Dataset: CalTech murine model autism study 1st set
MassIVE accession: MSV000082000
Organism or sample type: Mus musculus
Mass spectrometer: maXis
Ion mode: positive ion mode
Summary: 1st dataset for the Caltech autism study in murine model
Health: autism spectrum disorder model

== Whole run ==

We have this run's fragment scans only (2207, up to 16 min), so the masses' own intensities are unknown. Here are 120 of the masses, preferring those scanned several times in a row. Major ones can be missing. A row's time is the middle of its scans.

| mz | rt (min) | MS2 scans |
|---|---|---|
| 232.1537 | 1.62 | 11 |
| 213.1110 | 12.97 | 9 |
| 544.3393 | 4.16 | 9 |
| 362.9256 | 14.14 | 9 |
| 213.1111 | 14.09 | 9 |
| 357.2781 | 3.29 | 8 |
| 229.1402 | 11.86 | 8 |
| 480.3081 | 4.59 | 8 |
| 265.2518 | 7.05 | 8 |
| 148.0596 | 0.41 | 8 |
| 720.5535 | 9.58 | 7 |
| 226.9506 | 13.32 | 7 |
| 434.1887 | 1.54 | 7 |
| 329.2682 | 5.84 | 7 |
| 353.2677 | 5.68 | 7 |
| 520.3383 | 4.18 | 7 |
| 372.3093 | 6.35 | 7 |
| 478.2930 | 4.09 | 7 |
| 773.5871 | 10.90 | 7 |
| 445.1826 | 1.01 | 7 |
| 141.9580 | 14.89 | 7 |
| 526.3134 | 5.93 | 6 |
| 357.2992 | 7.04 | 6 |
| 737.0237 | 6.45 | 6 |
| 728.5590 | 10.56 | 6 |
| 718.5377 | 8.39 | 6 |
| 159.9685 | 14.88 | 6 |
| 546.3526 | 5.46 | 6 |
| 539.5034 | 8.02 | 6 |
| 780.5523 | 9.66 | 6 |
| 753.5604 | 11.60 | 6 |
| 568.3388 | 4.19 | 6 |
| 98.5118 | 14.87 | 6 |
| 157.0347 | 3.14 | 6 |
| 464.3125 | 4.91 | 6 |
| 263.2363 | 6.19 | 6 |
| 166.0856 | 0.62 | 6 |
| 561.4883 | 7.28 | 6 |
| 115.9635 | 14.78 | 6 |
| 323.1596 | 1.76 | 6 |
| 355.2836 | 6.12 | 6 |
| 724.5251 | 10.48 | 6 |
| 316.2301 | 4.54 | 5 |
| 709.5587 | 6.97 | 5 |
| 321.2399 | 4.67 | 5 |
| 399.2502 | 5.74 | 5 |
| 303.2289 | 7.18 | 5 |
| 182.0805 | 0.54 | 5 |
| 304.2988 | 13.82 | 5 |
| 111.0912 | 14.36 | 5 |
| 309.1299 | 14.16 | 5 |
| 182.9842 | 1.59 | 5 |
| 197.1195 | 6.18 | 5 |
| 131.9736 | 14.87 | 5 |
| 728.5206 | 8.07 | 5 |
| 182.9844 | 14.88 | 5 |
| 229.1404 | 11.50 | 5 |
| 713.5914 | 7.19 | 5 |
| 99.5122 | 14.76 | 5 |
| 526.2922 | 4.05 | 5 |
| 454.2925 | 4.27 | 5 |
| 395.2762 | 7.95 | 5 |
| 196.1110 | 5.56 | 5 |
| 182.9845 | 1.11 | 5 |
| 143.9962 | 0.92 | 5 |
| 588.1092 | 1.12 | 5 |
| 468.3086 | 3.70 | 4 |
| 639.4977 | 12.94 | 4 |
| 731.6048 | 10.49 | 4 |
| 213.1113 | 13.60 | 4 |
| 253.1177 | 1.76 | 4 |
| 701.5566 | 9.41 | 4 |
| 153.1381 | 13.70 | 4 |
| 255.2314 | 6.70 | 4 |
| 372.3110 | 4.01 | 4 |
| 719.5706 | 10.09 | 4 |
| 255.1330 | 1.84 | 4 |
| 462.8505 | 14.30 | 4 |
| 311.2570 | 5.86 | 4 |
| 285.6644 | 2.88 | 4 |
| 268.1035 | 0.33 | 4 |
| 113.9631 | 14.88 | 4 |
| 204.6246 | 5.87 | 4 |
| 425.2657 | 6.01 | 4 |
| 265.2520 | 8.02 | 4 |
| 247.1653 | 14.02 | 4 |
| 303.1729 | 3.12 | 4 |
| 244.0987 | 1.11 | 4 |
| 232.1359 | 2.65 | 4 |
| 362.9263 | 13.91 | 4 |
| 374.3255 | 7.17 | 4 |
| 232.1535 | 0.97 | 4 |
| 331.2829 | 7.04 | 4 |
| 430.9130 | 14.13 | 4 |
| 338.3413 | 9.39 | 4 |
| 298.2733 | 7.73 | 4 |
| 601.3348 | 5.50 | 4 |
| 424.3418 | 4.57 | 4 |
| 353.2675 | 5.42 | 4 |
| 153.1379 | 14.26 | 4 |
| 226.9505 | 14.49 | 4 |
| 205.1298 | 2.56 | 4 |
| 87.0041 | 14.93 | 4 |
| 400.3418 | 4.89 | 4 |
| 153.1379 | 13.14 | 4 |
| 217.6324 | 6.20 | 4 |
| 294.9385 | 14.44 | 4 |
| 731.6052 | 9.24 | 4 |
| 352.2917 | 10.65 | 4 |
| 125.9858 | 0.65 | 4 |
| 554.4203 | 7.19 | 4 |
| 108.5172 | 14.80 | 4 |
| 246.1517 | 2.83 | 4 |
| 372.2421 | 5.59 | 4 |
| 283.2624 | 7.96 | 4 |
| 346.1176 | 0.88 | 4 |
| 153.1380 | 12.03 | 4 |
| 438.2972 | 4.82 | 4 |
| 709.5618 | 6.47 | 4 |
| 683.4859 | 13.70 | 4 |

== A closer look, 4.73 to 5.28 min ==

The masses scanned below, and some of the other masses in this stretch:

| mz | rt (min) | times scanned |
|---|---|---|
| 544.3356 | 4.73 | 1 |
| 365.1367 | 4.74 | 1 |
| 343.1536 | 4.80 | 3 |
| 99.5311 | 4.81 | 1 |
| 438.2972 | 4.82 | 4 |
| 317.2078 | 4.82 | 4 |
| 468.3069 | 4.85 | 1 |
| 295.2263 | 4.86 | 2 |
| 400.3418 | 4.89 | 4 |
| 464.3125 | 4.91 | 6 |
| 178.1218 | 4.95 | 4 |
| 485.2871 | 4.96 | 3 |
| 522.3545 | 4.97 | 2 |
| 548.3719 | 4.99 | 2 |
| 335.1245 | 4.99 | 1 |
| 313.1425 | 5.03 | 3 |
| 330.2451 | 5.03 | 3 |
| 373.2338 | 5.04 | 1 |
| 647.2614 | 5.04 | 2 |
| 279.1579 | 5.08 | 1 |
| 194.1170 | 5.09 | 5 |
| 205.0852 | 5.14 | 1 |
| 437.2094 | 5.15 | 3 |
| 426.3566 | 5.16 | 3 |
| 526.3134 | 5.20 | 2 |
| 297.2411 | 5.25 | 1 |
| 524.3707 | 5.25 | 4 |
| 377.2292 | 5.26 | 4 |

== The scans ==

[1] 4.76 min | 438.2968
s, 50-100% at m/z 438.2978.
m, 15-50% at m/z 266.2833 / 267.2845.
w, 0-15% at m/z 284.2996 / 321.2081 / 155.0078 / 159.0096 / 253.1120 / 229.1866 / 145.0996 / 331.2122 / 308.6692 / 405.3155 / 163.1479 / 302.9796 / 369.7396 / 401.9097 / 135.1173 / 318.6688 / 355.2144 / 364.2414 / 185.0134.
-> A weak lead: LPE O-16:1, C21H44NO6P, [M+H]+.

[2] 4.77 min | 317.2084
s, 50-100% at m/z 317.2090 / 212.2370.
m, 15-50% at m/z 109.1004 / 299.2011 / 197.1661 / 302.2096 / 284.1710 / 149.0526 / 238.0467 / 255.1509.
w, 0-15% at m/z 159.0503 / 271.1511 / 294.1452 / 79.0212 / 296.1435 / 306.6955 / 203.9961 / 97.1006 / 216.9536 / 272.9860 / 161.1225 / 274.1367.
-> Small ions: 109.1004 C8H13+, 97.1006 C7H13+.

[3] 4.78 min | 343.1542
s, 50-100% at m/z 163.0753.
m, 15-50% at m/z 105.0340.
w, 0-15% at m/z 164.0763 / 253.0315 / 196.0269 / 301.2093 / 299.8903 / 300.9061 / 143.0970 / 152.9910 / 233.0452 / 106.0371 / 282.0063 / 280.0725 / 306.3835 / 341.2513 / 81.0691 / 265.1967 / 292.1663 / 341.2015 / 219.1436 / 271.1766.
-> [M+H]+ of C20H22O5; best candidate, uncertain: Di(propylene glycol) dibenzoate, CC(COCC(C)OC(=O)c1ccccc1)OC(=O)c1ccccc1. Class: Benzene and substituted derivatives.
Peaks: 105.0340: C7H5O+ | 163.0753: C10H11O2+
Structure candidates for C20H22O5 [M+H]+, most likely first: Di(propylene glycol) dibenzoate, CC(COCC(C)OC(=O)c1ccccc1)OC(=O)c1ccccc1 0.60 | 2-(2-benzoyloxypropoxy)propyl benzoate, CC(COC(=O)c1ccccc1)OCC(C)OC(=O)c1ccccc1 0.08 | 3-(3-benzoyloxypropoxy)propyl benzoate, O=C(OCCCOCCCOC(=O)c1ccccc1)c1ccccc1 0.06 | other 0.26

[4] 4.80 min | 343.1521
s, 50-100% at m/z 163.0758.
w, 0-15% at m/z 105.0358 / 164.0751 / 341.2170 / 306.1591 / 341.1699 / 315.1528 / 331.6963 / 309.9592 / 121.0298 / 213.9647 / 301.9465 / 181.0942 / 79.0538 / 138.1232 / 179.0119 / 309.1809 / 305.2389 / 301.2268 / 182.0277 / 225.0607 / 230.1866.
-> [M+H]+ of C20H22O5; best candidate, uncertain: Di(propylene glycol) dibenzoate, CC(COCC(C)OC(=O)c1ccccc1)OC(=O)c1ccccc1.
Peaks: 79.0538: C6H7+ | 163.0758: C10H11O2+
Structure candidates for C20H22O5 [M+H]+, most likely first: Di(propylene glycol) dibenzoate, CC(COCC(C)OC(=O)c1ccccc1)OC(=O)c1ccccc1 0.52 | 2-(2-benzoyloxypropoxy)propyl benzoate, CC(COC(=O)c1ccccc1)OCC(C)OC(=O)c1ccccc1 0.03 | other 0.45

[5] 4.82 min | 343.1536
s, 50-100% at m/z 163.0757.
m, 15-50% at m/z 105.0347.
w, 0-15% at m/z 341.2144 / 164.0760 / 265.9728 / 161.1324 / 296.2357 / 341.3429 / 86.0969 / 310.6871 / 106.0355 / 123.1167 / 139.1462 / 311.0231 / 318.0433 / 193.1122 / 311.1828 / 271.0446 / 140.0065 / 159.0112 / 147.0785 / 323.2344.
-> [M+H]+ of C20H22O5; best candidate, uncertain: Di(propylene glycol) dibenzoate, CC(COCC(C)OC(=O)c1ccccc1)OC(=O)c1ccccc1.
Peaks: 123.1167: C9H15+ | 161.1324: C12H17+ | 163.0757: C10H11O2+
Structure candidates for C20H22O5 [M+H]+, most likely first: Di(propylene glycol) dibenzoate, CC(COCC(C)OC(=O)c1ccccc1)OC(=O)c1ccccc1 0.52 | 2-(2-benzoyloxypropoxy)propyl benzoate, CC(COC(=O)c1ccccc1)OCC(C)OC(=O)c1ccccc1 0.06 | 3-(3-benzoyloxypropoxy)propyl benzoate, O=C(OCCCOCCCOC(=O)c1ccccc1)c1ccccc1 0.06 | other 0.36

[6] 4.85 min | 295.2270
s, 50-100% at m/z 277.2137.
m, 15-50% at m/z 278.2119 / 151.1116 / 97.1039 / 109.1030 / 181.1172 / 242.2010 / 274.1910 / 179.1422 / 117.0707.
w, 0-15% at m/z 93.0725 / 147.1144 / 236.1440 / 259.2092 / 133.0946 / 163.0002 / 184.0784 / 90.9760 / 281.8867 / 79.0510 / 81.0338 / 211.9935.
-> Composition C18H31O3+; not identified further.

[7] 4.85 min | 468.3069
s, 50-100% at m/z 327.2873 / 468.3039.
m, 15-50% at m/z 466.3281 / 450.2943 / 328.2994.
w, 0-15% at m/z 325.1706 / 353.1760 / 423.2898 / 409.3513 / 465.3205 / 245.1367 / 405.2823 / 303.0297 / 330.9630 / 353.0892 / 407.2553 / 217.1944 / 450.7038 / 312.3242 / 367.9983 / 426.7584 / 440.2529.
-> Best ion formula, uncertain: C22H47NO7P+.

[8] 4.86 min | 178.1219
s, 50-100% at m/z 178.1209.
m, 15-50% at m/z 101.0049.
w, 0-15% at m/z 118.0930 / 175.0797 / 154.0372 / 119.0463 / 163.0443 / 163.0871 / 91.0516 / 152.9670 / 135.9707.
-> Best ion formula, uncertain: C11H16NO+.

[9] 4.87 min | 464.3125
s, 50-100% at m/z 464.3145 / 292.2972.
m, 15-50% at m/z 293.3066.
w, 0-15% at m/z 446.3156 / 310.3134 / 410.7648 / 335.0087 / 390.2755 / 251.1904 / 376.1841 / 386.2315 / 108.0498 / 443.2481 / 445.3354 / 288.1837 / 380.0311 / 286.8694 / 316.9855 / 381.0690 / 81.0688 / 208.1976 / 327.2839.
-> A weak lead: LPE O-18:2, C23H46NO6P, [M+H]+.
Peaks: 81.0688: C6H9+ | 292.2972: C20H38N+ | 390.2755: C20H41NO4P+ | 464.3145: C23H47NO6P+ precursor

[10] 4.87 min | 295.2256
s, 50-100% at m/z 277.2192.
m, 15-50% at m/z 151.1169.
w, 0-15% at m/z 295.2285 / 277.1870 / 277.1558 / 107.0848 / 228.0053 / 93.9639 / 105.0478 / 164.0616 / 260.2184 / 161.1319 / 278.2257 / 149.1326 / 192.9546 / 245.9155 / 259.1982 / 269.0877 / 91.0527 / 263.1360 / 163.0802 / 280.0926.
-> Best ion formula, uncertain: C18H31O3+.

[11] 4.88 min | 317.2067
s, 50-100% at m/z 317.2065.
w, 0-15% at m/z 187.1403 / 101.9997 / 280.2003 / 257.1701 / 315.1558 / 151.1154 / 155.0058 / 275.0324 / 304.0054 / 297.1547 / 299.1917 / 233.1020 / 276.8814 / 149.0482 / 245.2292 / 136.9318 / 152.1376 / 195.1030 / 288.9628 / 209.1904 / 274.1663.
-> Best ion formula, uncertain: C18H30NaO3+. Another ion of the same compound would help confirm this.

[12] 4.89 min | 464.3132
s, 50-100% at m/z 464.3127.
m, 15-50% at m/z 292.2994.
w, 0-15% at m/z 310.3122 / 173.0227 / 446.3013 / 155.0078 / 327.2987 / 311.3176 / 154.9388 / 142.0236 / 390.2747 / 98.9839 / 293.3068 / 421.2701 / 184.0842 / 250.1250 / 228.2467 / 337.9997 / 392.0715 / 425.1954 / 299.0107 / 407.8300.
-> Probably LPE O-18:2, C23H46NO6P, as [M+H]+.
Peaks: 98.9839: H4O4P+ | 292.2994: C20H38N+ | 390.2747: C20H41NO4P+ | 421.2701: C21H42O6P+ | 446.3013: C23H45NO5P+ | 464.3127: C23H47NO6P+ precursor

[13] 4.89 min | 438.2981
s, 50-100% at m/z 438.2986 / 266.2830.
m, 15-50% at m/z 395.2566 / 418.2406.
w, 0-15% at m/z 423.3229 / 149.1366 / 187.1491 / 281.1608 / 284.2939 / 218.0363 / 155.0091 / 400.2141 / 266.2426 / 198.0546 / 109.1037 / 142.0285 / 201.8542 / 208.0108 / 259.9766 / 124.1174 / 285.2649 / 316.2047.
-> Best ion formula, uncertain: C21H45NO6P+. A better scan would help confirm this.

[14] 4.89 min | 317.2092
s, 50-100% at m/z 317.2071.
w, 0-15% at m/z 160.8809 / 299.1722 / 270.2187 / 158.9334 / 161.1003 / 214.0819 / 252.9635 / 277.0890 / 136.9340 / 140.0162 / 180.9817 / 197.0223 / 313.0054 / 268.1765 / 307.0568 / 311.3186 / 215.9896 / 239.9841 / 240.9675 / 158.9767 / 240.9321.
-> Composition C18H30NaO3+; not identified further. Another ion of the same compound would help confirm this.

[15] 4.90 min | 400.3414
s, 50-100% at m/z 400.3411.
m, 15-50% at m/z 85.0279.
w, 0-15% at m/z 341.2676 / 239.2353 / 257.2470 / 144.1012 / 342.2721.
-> [M+H]+ of CAR 16:0, C23H45NO4 (rule-based lipid annotation).
Peaks: 85.0279: C4H5O2+ | 144.1012: C7H14NO2+ | 239.2353: C16H31O+ | 257.2470: C16H33O2+ | 341.2676: C20H37O4+ | 400.3411: C23H46NO4+ precursor

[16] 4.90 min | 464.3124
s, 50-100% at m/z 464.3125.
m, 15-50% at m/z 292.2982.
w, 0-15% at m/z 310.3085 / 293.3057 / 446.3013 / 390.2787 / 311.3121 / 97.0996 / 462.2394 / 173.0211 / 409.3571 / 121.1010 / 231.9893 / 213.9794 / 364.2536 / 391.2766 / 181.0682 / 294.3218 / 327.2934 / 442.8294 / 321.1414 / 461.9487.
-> Ion C23H47NO6P+, likely [M+H]+ of C23H46NO6P; structure open. Class: Glycerophospholipids.
Peaks: 121.1010: C9H13+ | 173.0211: C3H10O6P+ | 292.2982: C20H38N+ | 310.3085: C20H40NO+ | 446.3013: C23H45NO5P+ | 464.3125: C23H47NO6P+ precursor

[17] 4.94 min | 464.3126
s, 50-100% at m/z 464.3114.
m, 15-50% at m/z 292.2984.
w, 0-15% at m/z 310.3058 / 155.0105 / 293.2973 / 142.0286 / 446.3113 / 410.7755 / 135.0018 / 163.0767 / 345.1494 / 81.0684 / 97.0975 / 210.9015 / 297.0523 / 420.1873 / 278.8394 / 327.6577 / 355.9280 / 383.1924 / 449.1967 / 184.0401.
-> A weak lead: LPE O-18:2, C23H46NO6P, [M+H]+.
Peaks: 155.0105: C3H8O5P+ | 292.2984: C20H38N+ | 464.3114: C23H47NO6P+ precursor

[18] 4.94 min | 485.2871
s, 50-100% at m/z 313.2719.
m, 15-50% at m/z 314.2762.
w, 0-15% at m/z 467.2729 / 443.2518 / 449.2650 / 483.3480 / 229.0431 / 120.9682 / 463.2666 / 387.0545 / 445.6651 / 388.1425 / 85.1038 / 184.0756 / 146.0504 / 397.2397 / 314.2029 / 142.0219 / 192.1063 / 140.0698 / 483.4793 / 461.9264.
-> Probably LPG 16:0, C22H45O9P, as [M+H]+.
Peaks: 120.9682: C2H2O4P+ | 313.2719: C19H37O3+ | 449.2650: C22H42O7P+ | 467.2729: C22H44O8P+

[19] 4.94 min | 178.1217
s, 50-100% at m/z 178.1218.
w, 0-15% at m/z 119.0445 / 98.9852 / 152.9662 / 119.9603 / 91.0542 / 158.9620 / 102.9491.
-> Best ion formula, uncertain: C11H16NO+.

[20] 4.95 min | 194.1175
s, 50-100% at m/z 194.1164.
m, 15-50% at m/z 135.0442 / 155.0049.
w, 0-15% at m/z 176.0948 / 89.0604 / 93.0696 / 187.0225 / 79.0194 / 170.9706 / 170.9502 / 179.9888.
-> Best ion formula, uncertain: C11H16NO2+.

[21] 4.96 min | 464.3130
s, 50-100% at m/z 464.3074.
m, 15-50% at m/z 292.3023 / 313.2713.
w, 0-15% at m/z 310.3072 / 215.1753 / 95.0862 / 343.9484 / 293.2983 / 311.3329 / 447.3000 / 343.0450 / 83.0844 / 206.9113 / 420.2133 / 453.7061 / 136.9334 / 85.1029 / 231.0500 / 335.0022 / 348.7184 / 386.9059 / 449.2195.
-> Small ions: 95.0862 C7H11+, 83.0844 C6H11+.

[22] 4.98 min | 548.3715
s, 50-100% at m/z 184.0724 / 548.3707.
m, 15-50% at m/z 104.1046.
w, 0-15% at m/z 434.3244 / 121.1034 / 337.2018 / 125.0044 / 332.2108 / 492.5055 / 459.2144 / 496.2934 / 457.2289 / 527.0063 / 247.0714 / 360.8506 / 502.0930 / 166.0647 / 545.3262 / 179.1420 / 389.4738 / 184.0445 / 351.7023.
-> Probably LPC 20:2, C28H54NO7P, as [M+H]+.
Peaks: 166.0647: C12H8N+ | 179.1420: C12H19O+ | 184.0724: C5H15NO4P+ | 247.0714: C10H16O5P+ | 434.3244: C26H44NO4+ | 548.3707: C28H55NO7P+ precursor

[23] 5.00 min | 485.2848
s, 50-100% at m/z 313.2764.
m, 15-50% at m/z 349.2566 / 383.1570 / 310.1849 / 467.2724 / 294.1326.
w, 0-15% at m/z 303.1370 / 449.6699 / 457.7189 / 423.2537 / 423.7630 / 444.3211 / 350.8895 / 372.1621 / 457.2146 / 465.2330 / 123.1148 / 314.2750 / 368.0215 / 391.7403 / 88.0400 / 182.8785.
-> Best ion formula, uncertain: C22H46O9P+. A better scan would help confirm this. Much of the strong signal is not assigned to this ion.

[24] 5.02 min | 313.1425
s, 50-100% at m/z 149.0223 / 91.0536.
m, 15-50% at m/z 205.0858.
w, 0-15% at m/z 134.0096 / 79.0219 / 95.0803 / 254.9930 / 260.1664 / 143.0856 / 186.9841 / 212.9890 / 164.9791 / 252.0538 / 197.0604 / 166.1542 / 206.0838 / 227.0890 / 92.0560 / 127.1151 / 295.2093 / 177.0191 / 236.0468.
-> Benzyl butyl phthalate, CCCCOC(=O)c1ccccc1C(=O)OCc1ccccc1 or a close isomer (C19H20O4, [M+H]+). Class: Benzene and substituted derivatives. A better scan would help confirm this.
Peaks: 91.0536: C7H7+ | 143.0856: C11H11+ | 149.0223: C8H5O3+ | 205.0858: C12H13O3+

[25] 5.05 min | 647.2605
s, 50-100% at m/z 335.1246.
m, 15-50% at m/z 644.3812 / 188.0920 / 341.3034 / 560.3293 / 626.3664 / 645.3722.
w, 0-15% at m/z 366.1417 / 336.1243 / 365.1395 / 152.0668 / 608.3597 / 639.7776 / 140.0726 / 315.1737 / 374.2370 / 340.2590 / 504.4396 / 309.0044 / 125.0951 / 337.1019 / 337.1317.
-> Elutes with scan 24, and the two masses fit one molecule, C19H20O4, as [M+H]+ there and [2M+Na]+ here. So this ion is probably C38H40NaO8+.

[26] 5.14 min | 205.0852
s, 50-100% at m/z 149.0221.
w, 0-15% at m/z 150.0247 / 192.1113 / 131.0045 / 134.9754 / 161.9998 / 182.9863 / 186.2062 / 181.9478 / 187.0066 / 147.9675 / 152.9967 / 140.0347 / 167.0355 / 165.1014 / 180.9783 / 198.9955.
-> Composition C12H13O3+; not identified further.
Peaks: 149.0221: C8H5O3+
Structure candidates for C12H14O4 [M+H-H2O]+, most likely first: Diethyl phthalate, CCOC(=O)c1ccccc1C(=O)OCC 0.19 | other 0.81

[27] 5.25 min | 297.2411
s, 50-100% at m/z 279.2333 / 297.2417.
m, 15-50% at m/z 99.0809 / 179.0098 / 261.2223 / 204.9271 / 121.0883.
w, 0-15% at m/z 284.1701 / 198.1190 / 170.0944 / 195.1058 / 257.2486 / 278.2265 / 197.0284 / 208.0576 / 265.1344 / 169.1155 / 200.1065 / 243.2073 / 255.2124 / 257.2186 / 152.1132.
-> Best ion formula, uncertain: C18H33O3+. This spectrum alone may not be enough to confirm it.

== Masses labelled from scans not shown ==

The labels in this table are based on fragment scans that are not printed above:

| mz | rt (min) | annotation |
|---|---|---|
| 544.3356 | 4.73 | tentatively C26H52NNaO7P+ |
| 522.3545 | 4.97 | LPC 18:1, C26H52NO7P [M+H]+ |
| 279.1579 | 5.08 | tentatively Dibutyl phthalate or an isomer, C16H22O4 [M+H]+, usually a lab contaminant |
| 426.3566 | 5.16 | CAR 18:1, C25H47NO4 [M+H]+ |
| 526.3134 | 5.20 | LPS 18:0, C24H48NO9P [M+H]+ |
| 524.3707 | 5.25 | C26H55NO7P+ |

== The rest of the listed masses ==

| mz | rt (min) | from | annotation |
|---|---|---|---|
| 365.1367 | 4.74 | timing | probably [M+Na]+ of the molecule that gives 343.1536 (tentatively Di(propylene glycol) dibenzoate), usually a lab contaminant |
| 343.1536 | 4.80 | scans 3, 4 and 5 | tentatively Di(propylene glycol) dibenzoate, C20H22O5 [M+H]+, usually a lab contaminant |
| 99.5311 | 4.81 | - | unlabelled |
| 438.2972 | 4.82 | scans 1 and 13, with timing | tentatively LPE O-16:1, C21H44NO6P [M+H]+, though it may just be [M+K]+ of the molecule that gives 400.3418 (CAR 16:0) |
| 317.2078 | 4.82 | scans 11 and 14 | tentatively C18H30NaO3+ |
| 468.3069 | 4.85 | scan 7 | tentatively C22H47NO7P+ |
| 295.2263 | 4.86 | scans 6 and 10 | probably C18H31O3+ |
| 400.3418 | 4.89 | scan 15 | CAR 16:0, C23H45NO4 [M+H]+ |
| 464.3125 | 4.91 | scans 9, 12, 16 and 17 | likely LPE O-18:2, C23H46NO6P [M+H]+ |
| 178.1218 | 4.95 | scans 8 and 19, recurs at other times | tentatively C11H16NO+ (perhaps background, or a peak's tail) |
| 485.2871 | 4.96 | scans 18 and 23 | likely LPG 16:0, C22H45O9P [M+H]+ |
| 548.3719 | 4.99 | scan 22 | likely LPC 20:2, C28H54NO7P [M+H]+ |
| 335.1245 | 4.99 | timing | probably [M+Na]+ of the molecule that gives 313.1425 (likely Benzyl butyl phthalate or an isomer), usually a lab contaminant |
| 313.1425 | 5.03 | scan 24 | likely Benzyl butyl phthalate or an isomer, C19H20O4 [M+H]+, usually a lab contaminant |
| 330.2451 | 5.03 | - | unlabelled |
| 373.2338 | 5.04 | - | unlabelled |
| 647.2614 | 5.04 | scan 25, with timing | probably [2M+Na]+ of the molecule that gives 313.1425 (likely Benzyl butyl phthalate or an isomer), usually a lab contaminant |
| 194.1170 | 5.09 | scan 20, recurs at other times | tentatively C11H16NO2+ (perhaps background, or a peak's tail) |
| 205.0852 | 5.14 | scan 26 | C12H13O3+ |
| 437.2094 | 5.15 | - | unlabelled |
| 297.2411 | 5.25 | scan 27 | tentatively C18H33O3+ |
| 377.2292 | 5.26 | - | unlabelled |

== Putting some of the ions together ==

- At 4.80 min, 2 masses probably come from one molecule, tentatively Di(propylene glycol) dibenzoate (C20H22O5), usually a lab contaminant: 343.1536 [M+H]+ and 365.1367 [M+Na]+.
- At 5.03 min, 3 masses probably come from one molecule, likely Benzyl butyl phthalate or an isomer (C19H20O4), usually a lab contaminant: 313.1425 [M+H]+, 335.1245 [M+Na]+ and 647.2614 [2M+Na]+.